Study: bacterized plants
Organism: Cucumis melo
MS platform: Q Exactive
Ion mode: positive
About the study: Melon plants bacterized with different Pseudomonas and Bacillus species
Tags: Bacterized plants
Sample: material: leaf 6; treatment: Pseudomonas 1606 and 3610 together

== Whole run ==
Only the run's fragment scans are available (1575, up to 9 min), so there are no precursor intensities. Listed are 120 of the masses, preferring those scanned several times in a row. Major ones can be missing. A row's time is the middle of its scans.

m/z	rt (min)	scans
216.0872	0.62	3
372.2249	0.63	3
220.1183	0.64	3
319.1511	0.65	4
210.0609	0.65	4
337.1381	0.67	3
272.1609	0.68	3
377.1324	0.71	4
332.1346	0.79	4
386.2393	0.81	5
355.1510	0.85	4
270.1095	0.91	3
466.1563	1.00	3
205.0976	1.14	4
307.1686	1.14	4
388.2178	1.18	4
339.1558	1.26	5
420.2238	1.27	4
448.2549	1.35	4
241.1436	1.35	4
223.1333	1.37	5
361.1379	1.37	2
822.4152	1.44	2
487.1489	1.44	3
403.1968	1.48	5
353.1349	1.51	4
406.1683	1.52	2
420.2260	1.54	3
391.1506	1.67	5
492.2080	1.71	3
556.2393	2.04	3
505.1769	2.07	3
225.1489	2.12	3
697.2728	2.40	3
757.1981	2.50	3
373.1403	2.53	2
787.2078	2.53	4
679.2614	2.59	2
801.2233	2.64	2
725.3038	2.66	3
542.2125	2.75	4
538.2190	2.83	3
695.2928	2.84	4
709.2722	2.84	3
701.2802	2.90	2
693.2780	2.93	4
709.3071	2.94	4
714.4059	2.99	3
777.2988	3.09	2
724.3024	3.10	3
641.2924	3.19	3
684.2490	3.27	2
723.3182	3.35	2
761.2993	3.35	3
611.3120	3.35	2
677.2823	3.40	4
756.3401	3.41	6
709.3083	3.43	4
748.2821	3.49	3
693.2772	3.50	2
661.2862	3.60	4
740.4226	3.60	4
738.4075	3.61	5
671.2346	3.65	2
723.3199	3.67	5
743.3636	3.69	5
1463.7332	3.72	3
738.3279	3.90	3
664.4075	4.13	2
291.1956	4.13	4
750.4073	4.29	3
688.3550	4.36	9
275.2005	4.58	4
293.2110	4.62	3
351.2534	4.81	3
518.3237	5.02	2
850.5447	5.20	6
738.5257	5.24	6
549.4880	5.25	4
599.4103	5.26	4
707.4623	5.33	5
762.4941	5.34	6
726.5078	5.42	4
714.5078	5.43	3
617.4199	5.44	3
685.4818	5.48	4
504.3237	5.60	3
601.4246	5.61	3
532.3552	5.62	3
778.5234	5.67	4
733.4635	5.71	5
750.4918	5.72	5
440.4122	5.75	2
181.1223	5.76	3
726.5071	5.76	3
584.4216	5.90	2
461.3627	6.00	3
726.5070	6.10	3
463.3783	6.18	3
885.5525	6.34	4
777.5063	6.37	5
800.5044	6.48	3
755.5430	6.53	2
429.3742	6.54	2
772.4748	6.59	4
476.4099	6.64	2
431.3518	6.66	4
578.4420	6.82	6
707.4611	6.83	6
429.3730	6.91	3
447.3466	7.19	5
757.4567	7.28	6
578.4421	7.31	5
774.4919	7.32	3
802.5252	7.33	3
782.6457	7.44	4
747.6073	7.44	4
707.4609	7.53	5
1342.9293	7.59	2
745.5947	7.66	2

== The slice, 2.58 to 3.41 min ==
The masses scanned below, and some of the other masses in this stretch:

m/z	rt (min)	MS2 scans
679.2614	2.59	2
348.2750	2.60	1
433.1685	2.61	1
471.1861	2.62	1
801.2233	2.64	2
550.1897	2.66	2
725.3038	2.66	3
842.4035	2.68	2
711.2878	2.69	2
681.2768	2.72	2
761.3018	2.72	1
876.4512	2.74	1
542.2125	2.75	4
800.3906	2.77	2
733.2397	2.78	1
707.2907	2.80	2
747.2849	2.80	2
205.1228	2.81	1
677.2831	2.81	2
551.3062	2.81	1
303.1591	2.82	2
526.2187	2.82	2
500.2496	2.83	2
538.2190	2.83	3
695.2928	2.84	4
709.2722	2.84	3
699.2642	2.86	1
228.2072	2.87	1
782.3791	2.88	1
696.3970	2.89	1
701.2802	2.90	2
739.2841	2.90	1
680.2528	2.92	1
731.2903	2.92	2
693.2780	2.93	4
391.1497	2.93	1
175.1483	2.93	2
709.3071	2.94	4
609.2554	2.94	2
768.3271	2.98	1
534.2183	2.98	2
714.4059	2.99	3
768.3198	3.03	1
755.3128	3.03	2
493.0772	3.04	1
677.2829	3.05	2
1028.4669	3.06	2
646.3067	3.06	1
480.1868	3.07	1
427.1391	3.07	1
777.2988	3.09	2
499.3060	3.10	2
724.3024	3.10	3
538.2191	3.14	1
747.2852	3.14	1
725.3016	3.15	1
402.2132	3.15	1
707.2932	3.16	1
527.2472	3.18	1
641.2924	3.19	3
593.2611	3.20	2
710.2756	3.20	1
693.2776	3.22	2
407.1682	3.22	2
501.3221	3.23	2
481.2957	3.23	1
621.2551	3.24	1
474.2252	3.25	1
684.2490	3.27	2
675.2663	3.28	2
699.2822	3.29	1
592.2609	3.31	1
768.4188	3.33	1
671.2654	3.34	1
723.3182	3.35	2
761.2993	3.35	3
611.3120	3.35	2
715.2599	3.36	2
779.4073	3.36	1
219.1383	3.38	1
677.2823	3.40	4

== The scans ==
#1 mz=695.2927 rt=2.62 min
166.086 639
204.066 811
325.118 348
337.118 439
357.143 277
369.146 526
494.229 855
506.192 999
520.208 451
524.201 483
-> C35H43N4O11+; most likely C35H42N4O11 as [M+H]+. No structure assigned. Class: Tetrapyrroles and derivatives.
Annotated peaks:
  166.086 C9H12NO2+
  204.066 C11H10NO3+
  325.118 C18H17N2O4+
  337.118 C19H17N2O4+
  357.143 C19H21N2O5+
  369.146 C20H21N2O5+
  494.229 C27H32N3O6+
  506.192 C27H28N3O7+
  520.208 C28H30N3O7+

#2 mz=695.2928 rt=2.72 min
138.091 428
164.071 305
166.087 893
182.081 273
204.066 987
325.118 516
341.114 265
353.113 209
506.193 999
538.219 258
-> C35H43N4O11+; most likely C35H42N4O11 as [M+H]+. No structure assigned.
Annotated peaks:
  138.091 C8H12NO+
  164.071 C9H10NO2+
  166.087 C9H12NO2+
  182.081 C9H12NO3+
  204.066 C11H10NO3+
  325.118 C18H17N2O4+
  341.114 C18H17N2O5+
  353.113 C19H17N2O5+
  506.193 C27H28N3O7+
  538.219 C28H32N3O8+

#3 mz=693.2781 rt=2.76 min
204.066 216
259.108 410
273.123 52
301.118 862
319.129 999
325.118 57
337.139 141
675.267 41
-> C35H41N4O11+; most likely C35H40N4O11 as [M+H]+. No structure assigned.
Annotated peaks:
  204.066 C11H10NO3+
  259.108 C14H15N2O3+
  273.123 C15H17N2O3+
  301.118 C16H17N2O4+
  319.129 C16H19N2O5+
  325.118 C18H17N2O4+
  337.139 C16H21N2O6+
  675.267 C35H39N4O10+ (H2O lost)

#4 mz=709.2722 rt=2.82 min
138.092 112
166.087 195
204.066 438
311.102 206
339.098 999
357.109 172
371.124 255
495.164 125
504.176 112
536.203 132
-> By mass alone: 166.087 C9H12NO2+, 138.092 C8H12NO+. Candidate ion formulas, none certain: C35H41N4O12+ 0.09.

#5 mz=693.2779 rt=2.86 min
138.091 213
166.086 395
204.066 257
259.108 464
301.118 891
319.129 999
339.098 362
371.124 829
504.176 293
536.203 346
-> C35H41N4O11+; most likely C35H40N4O11 as [M+H]+. No structure assigned.
Annotated peaks:
  138.091 C8H12NO+
  166.086 C9H12NO2+
  204.066 C11H10NO3+
  259.108 C14H15N2O3+
  301.118 C16H17N2O4+
  319.129 C16H19N2O5+
  339.098 C18H15N2O5+
  371.124 C19H19N2O6+
  504.176 C27H26N3O7+
  536.203 C28H30N3O8+

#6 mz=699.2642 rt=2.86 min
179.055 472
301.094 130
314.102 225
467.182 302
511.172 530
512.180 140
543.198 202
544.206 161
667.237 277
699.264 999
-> C35H40N4NaO10+; most likely C35H40N4O10 as [M+Na]+. No structure assigned. This scan alone may not settle the call.
Annotated peaks:
  179.055 C6H11O6+
  314.102 C17H16NO5+
  512.180 C27H27N3NaO6+
  544.206 C28H31N3NaO7+
  667.237 C34H36N4NaO9+ (CH4O lost)
  699.264 C35H40N4NaO10+ (precursor)
Chance of each structure for C35H40N4O10 [M+Na]+:
  Ep-PxB-3, COC(=O)C1C(=O)c2c([nH]c(Cc3[nH]c(C=O)c(C)c3CCO)c2C)C1c1[nH]c(C=C2NC(=O)C(C(O)CO)=C2C)c(C)c1CCC(=O)O (in silico): 0.15
  not listed: 0.85

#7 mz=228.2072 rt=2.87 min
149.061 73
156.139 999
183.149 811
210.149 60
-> C12H26N3O+; most likely C12H25N3O as [M+H]+. No structure assigned. This scan alone may not settle the call.
Annotated peaks:
  156.139 C9H18NO+ (C3H8N2 lost)
  183.149 C10H19N2O+ (C2H7N lost)

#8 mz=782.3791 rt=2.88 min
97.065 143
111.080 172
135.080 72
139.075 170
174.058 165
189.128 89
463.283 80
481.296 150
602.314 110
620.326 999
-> C39H60NO13S+; most likely C39H59NO13S as [M+H]+. No structure assigned. Class: Steroids and steroid derivatives.
Annotated peaks:
  97.065 C6H9O+
  111.080 C7H11O+
  135.080 C9H11O+
  139.075 C8H11O2+
  174.058 C7H12NO2S+
  189.128 C13H17O+
  463.283 C30H39O4+
  481.296 C30H41O5+
  602.314 C33H48NO7S+
  620.326 C33H50NO8S+

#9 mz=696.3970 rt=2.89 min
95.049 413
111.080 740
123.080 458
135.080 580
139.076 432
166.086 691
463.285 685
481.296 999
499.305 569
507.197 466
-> Ion formula C36H58NO12+; adduct and structure open. Class: Steroids and steroid derivatives.
Annotated peaks:
  95.049 C6H7O+
  111.080 C7H11O+
  123.080 C8H11O+
  135.080 C9H11O+
  139.076 C8H11O2+
  166.086 C9H12NO2+
  499.305 C30H43O6+

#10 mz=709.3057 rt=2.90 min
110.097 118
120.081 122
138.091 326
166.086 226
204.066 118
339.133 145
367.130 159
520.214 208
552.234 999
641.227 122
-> By mass alone: 138.091 C8H12NO+, 120.081 C8H10N+, 110.097 C7H12N+.

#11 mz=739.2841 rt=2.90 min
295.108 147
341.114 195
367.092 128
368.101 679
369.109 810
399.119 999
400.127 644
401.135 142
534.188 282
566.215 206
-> Candidate ion formulas, none certain: C39H44N2NaO11+ 0.11.

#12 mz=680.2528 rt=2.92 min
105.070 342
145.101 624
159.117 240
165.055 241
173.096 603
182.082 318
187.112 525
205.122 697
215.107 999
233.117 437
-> By mass alone: 159.117 C12H15+, 145.101 C11H13+, 105.070 C8H9+. Candidate ion formulas, none certain: C30H43NNaO15+ 0.33.

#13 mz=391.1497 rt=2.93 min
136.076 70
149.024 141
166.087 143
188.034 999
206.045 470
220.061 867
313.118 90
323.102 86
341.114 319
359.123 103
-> C19H23N2O7+; most likely C19H22N2O7 as [M+H]+. No structure assigned.
Annotated peaks:
  136.076 C8H10NO+
  149.024 C8H5O3+
  166.087 C9H12NO2+
  188.034 C10H6NO3+
  206.045 C10H8NO4+
  220.061 C11H10NO4+
  313.118 C17H17N2O4+ (C2H6O3 lost)
  323.102 C18H15N2O4+
  341.114 C18H17N2O5+
  359.123 C18H19N2O6+ (CH4O lost)

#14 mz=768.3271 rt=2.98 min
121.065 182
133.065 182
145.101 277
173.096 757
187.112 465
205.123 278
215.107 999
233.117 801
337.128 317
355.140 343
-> By mass alone: 145.101 C11H13+, 121.065 C8H9O+.

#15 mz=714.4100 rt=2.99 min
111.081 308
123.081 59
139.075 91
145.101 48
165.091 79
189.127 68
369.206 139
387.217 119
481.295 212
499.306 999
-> C36H60NO13+; most likely C36H56O13 as [M+NH4]+. No structure assigned. Some main peaks are unassigned, so the spectrum may be mixed.

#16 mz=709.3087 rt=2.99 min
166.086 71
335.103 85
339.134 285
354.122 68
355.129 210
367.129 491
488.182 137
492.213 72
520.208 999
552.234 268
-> Candidate ion formulas, none certain: C36H45N4O11+ 0.10.

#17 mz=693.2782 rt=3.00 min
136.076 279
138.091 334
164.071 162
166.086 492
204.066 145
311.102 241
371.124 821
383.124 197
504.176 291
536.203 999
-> Tentative composition C35H41N4O11+.
Annotated peaks:
  136.076 C8H10NO+
  138.091 C8H12NO+
  164.071 C9H10NO2+
  166.086 C9H12NO2+
  204.066 C11H10NO3+
  311.102 C17H15N2O4+
  371.124 C19H19N2O6+
  383.124 C20H19N2O6+
  504.176 C27H26N3O7+
  536.203 C28H30N3O8+

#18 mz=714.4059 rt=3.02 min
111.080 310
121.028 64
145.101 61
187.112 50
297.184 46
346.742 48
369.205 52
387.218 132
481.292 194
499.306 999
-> C36H60NO13+; most likely C36H56O13 as [M+NH4]+. No structure assigned. Some main peaks are unassigned, so the spectrum may be mixed.

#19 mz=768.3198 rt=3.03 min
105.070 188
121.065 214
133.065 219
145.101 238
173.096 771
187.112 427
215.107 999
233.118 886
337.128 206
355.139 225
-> By mass alone: 145.101 C11H13+, 121.065 C8H9O+, 105.070 C8H9+.

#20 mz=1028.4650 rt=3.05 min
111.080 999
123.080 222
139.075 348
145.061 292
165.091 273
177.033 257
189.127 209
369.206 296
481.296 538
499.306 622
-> C48H74N3O19S+; most likely C48H73N3O19S as [M+H]+. No structure assigned. Class: Steroids and steroid derivatives.
Annotated peaks:
  111.080 C7H11O+
  123.080 C8H11O+
  139.075 C8H11O2+
  145.061 C5H9N2O3+
  165.091 C10H13O2+
  189.127 C13H17O+

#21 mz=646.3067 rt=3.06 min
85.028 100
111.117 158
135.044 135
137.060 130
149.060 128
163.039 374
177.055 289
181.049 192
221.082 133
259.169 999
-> Candidate ion formulas, none certain: C30H48NO14+ 0.59. Top candidate: [M+NH4]+ of C30H44O14. If C30H48NO14+: fragments: 259.169 C17H23O2+, 221.082 C12H13O4+, 181.049 C9H9O4+, 177.055 C10H9O3+, 163.039 C9H7O3+, 149.060 C9H9O2+, 137.060 C8H9O2+, 135.044 C8H7O2+, 111.117 C8H15+, 85.028 C4H5O2+.

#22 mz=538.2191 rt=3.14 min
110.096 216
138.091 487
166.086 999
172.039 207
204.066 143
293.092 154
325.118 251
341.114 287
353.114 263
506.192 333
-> C28H32N3O8+; most likely C28H31N3O8 as [M+H]+. No structure assigned.
Annotated peaks:
  110.096 C7H12N+
  138.091 C8H12NO+
  166.086 C9H12NO2+
  172.039 C10H6NO2+
  204.066 C11H10NO3+
  293.092 C17H13N2O3+
  325.118 C18H17N2O4+
  341.114 C18H17N2O5+
  353.114 C19H17N2O5+
  506.192 C27H28N3O7+ (CH4O lost)

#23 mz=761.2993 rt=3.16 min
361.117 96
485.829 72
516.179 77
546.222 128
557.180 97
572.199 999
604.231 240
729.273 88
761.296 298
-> Tentative composition C36H50NaO16+. This scan alone may not settle the call. Some main peaks are unassigned, so the spectrum may be mixed.

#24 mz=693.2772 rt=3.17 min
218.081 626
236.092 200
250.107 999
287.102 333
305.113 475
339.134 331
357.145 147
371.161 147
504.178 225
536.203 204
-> Tentative composition C35H41N4O11+. Another ion of the same compound would help confirm this.
Annotated peaks:
  218.081 C12H12NO3+
  236.092 C12H14NO4+
  250.107 C13H16NO4+
  287.102 C15H15N2O4+
  305.113 C15H17N2O5+
  339.134 C19H19N2O4+
  357.145 C19H21N2O5+
  371.161 C20H23N2O5+
  504.178 C27H26N3O7+
  536.203 C28H30N3O8+

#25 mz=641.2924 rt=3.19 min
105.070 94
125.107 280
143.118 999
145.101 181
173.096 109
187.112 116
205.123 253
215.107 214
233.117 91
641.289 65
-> By mass alone: 145.101 C11H13+, 143.118 C7H15N2O+, 125.107 C7H13N2+, 105.070 C8H9+. Candidate ion formulas, none certain: C30H45N2O13+ 0.49.

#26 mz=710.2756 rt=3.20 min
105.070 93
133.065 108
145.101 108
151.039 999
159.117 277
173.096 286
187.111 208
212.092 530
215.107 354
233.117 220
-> By mass alone: 159.117 C12H15+, 145.101 C11H13+, 105.070 C8H9+.

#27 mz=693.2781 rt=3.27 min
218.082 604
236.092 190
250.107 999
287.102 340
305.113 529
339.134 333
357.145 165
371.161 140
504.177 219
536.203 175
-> Tentative composition C35H41N4O11+. Another ion of the same compound would help confirm this.
Annotated peaks:
  218.082 C12H12NO3+
  236.092 C12H14NO4+
  250.107 C13H16NO4+
  287.102 C15H15N2O4+
  305.113 C15H17N2O5+
  339.134 C19H19N2O4+
  357.145 C19H21N2O5+
  371.161 C20H23N2O5+
  504.177 C27H26N3O7+
  536.203 C28H30N3O8+

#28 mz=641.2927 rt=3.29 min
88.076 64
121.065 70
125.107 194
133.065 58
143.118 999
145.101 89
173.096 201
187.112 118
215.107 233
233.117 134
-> By mass alone: 145.101 C11H13+, 143.118 C7H15N2O+, 125.107 C7H13N2+, 121.065 C8H9O+, 88.076 C4H10NO+. Candidate ion formulas, none certain: C30H45N2O13+ 0.39.

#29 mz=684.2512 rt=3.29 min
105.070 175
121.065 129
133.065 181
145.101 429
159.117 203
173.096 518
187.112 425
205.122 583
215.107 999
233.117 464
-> Tentative composition C31H42NO16+.
Annotated peaks:
  105.070 C8H9+
  121.065 C8H9O+
  133.065 C9H9O+
  145.101 C11H13+
  159.117 C12H15+
  173.096 C12H13O+
  187.112 C13H15O+
  205.122 C13H17O2+
  215.107 C14H15O2+
  233.117 C14H17O3+

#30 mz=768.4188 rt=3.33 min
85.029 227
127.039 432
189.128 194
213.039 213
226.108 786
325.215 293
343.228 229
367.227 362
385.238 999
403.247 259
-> By mass alone: 127.039 C6H7O3+, 85.029 C4H5O2+.

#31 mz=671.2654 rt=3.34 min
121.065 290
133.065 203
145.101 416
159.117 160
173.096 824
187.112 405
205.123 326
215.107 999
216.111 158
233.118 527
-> By mass alone: 159.117 C12H15+, 145.101 C11H13+, 121.065 C8H9O+. Candidate ion formulas, none certain: C30H43N2O15+ 0.11.

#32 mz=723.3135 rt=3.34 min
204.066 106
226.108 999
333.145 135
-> Candidate ion formulas, none certain: C38H47N2O12+ 0.22.

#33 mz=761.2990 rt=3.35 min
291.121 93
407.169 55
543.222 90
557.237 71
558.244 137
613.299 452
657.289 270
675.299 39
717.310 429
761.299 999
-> C36H50NaO16+; most likely C36H50O16 as [M+Na]+. No structure assigned.
Annotated peaks:
  291.121 C14H20NaO5+
  407.169 C19H28NaO8+
  558.244 C28H39NaO10+•
  675.299 C33H48NaO13+ (C3H2O3 lost)
  717.310 C35H50NaO14+ (CO2 lost)
  761.299 C36H50NaO16+ (precursor)

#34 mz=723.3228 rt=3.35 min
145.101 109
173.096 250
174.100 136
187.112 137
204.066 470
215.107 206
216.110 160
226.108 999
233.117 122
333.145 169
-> By mass alone: 145.101 C11H13+.

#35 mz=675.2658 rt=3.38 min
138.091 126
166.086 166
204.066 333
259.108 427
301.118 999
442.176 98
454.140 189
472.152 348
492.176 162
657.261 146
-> C35H39N4O10+; most likely C35H38N4O10 as [M+H]+. No structure assigned. This scan alone may not settle the call.
Annotated peaks:
  138.091 C8H12NO+
  166.086 C9H12NO2+
  204.066 C11H10NO3+
  259.108 C14H15N2O3+
  301.118 C16H17N2O4+
  442.176 C26H24N3O4+
  454.140 C26H20N3O5+
  492.176 C26H26N3O7+

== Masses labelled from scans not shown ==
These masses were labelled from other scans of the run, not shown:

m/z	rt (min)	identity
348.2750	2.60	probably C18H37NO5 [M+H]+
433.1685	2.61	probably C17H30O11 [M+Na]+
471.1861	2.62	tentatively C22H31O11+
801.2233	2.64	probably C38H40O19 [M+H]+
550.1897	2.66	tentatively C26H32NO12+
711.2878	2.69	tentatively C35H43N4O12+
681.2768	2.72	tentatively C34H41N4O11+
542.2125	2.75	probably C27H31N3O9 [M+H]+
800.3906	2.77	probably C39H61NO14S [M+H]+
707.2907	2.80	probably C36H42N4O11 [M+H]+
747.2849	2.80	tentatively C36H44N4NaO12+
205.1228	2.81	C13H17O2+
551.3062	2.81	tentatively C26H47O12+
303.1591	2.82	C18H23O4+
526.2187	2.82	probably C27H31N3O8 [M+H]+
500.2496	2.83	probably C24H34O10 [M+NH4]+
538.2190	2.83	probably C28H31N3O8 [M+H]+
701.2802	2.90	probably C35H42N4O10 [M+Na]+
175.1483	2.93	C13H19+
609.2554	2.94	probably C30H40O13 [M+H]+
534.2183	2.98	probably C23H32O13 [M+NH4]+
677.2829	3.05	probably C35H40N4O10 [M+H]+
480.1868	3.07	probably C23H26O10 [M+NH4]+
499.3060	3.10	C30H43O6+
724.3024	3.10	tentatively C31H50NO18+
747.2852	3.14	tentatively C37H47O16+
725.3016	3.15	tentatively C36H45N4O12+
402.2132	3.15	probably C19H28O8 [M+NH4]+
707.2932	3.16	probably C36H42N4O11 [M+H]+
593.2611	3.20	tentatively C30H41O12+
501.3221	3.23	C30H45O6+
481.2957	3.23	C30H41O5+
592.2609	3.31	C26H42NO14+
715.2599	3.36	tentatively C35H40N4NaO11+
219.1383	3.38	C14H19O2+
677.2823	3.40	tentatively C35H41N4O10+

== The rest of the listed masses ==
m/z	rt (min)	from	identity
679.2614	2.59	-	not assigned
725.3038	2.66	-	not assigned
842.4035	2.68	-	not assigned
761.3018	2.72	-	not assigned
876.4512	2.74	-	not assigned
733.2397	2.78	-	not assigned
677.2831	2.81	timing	probably [M+H]+ of the molecule that gives 699.2642 (C35H40N4O10)
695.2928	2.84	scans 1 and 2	probably C35H42N4O11 [M+H]+
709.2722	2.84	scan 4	not assigned
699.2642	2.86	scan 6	probably C35H40N4O10 [M+Na]+
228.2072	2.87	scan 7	probably C12H25N3O [M+H]+
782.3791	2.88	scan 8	probably C39H59NO13S [M+H]+
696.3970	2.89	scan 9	C36H58NO12+
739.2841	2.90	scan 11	not assigned
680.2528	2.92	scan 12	not assigned
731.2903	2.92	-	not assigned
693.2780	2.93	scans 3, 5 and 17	probably C35H40N4O11 [M+H]+
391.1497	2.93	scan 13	probably C19H22N2O7 [M+H]+
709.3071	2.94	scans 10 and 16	not assigned
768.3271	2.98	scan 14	not assigned
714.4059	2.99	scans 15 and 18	probably C36H56O13 [M+NH4]+ (the spectrum may be mixed)
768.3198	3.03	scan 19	not assigned
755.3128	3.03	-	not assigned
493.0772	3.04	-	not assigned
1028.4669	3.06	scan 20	probably C48H73N3O19S [M+H]+
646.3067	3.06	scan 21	not assigned
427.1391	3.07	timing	probably [M+H-2H2O]+ of the molecule that gives 480.1868 (C23H26O10)
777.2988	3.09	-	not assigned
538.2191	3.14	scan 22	probably C28H31N3O8 [M+H]+
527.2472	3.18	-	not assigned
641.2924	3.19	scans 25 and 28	not assigned
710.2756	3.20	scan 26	not assigned
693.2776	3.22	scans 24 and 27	tentatively C35H41N4O11+
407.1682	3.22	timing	probably [M+Na]+ of the molecule that gives 402.2132 (C19H28O8)
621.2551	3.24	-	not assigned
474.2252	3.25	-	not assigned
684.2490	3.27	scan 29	tentatively C31H42NO16+
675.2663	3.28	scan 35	probably C35H38N4O10 [M+H]+
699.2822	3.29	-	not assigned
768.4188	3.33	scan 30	not assigned
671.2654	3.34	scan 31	not assigned
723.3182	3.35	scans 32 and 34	not assigned
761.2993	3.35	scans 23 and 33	probably C36H50O16 [M+Na]+
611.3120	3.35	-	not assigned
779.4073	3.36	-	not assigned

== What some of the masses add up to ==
- At 2.86 min, 2 masses probably come from one molecule, C35H40N4O10: 699.2642 [M+Na]+ and 677.2831 [M+H]+.
- At 3.07 min, 2 masses probably come from one molecule, C23H26O10: 480.1868 [M+NH4]+ and 427.1391 [M+H-2H2O]+.
- At 3.15 min, 2 masses probably come from one molecule, C19H28O8: 402.2132 [M+NH4]+ and 407.1682 [M+Na]+.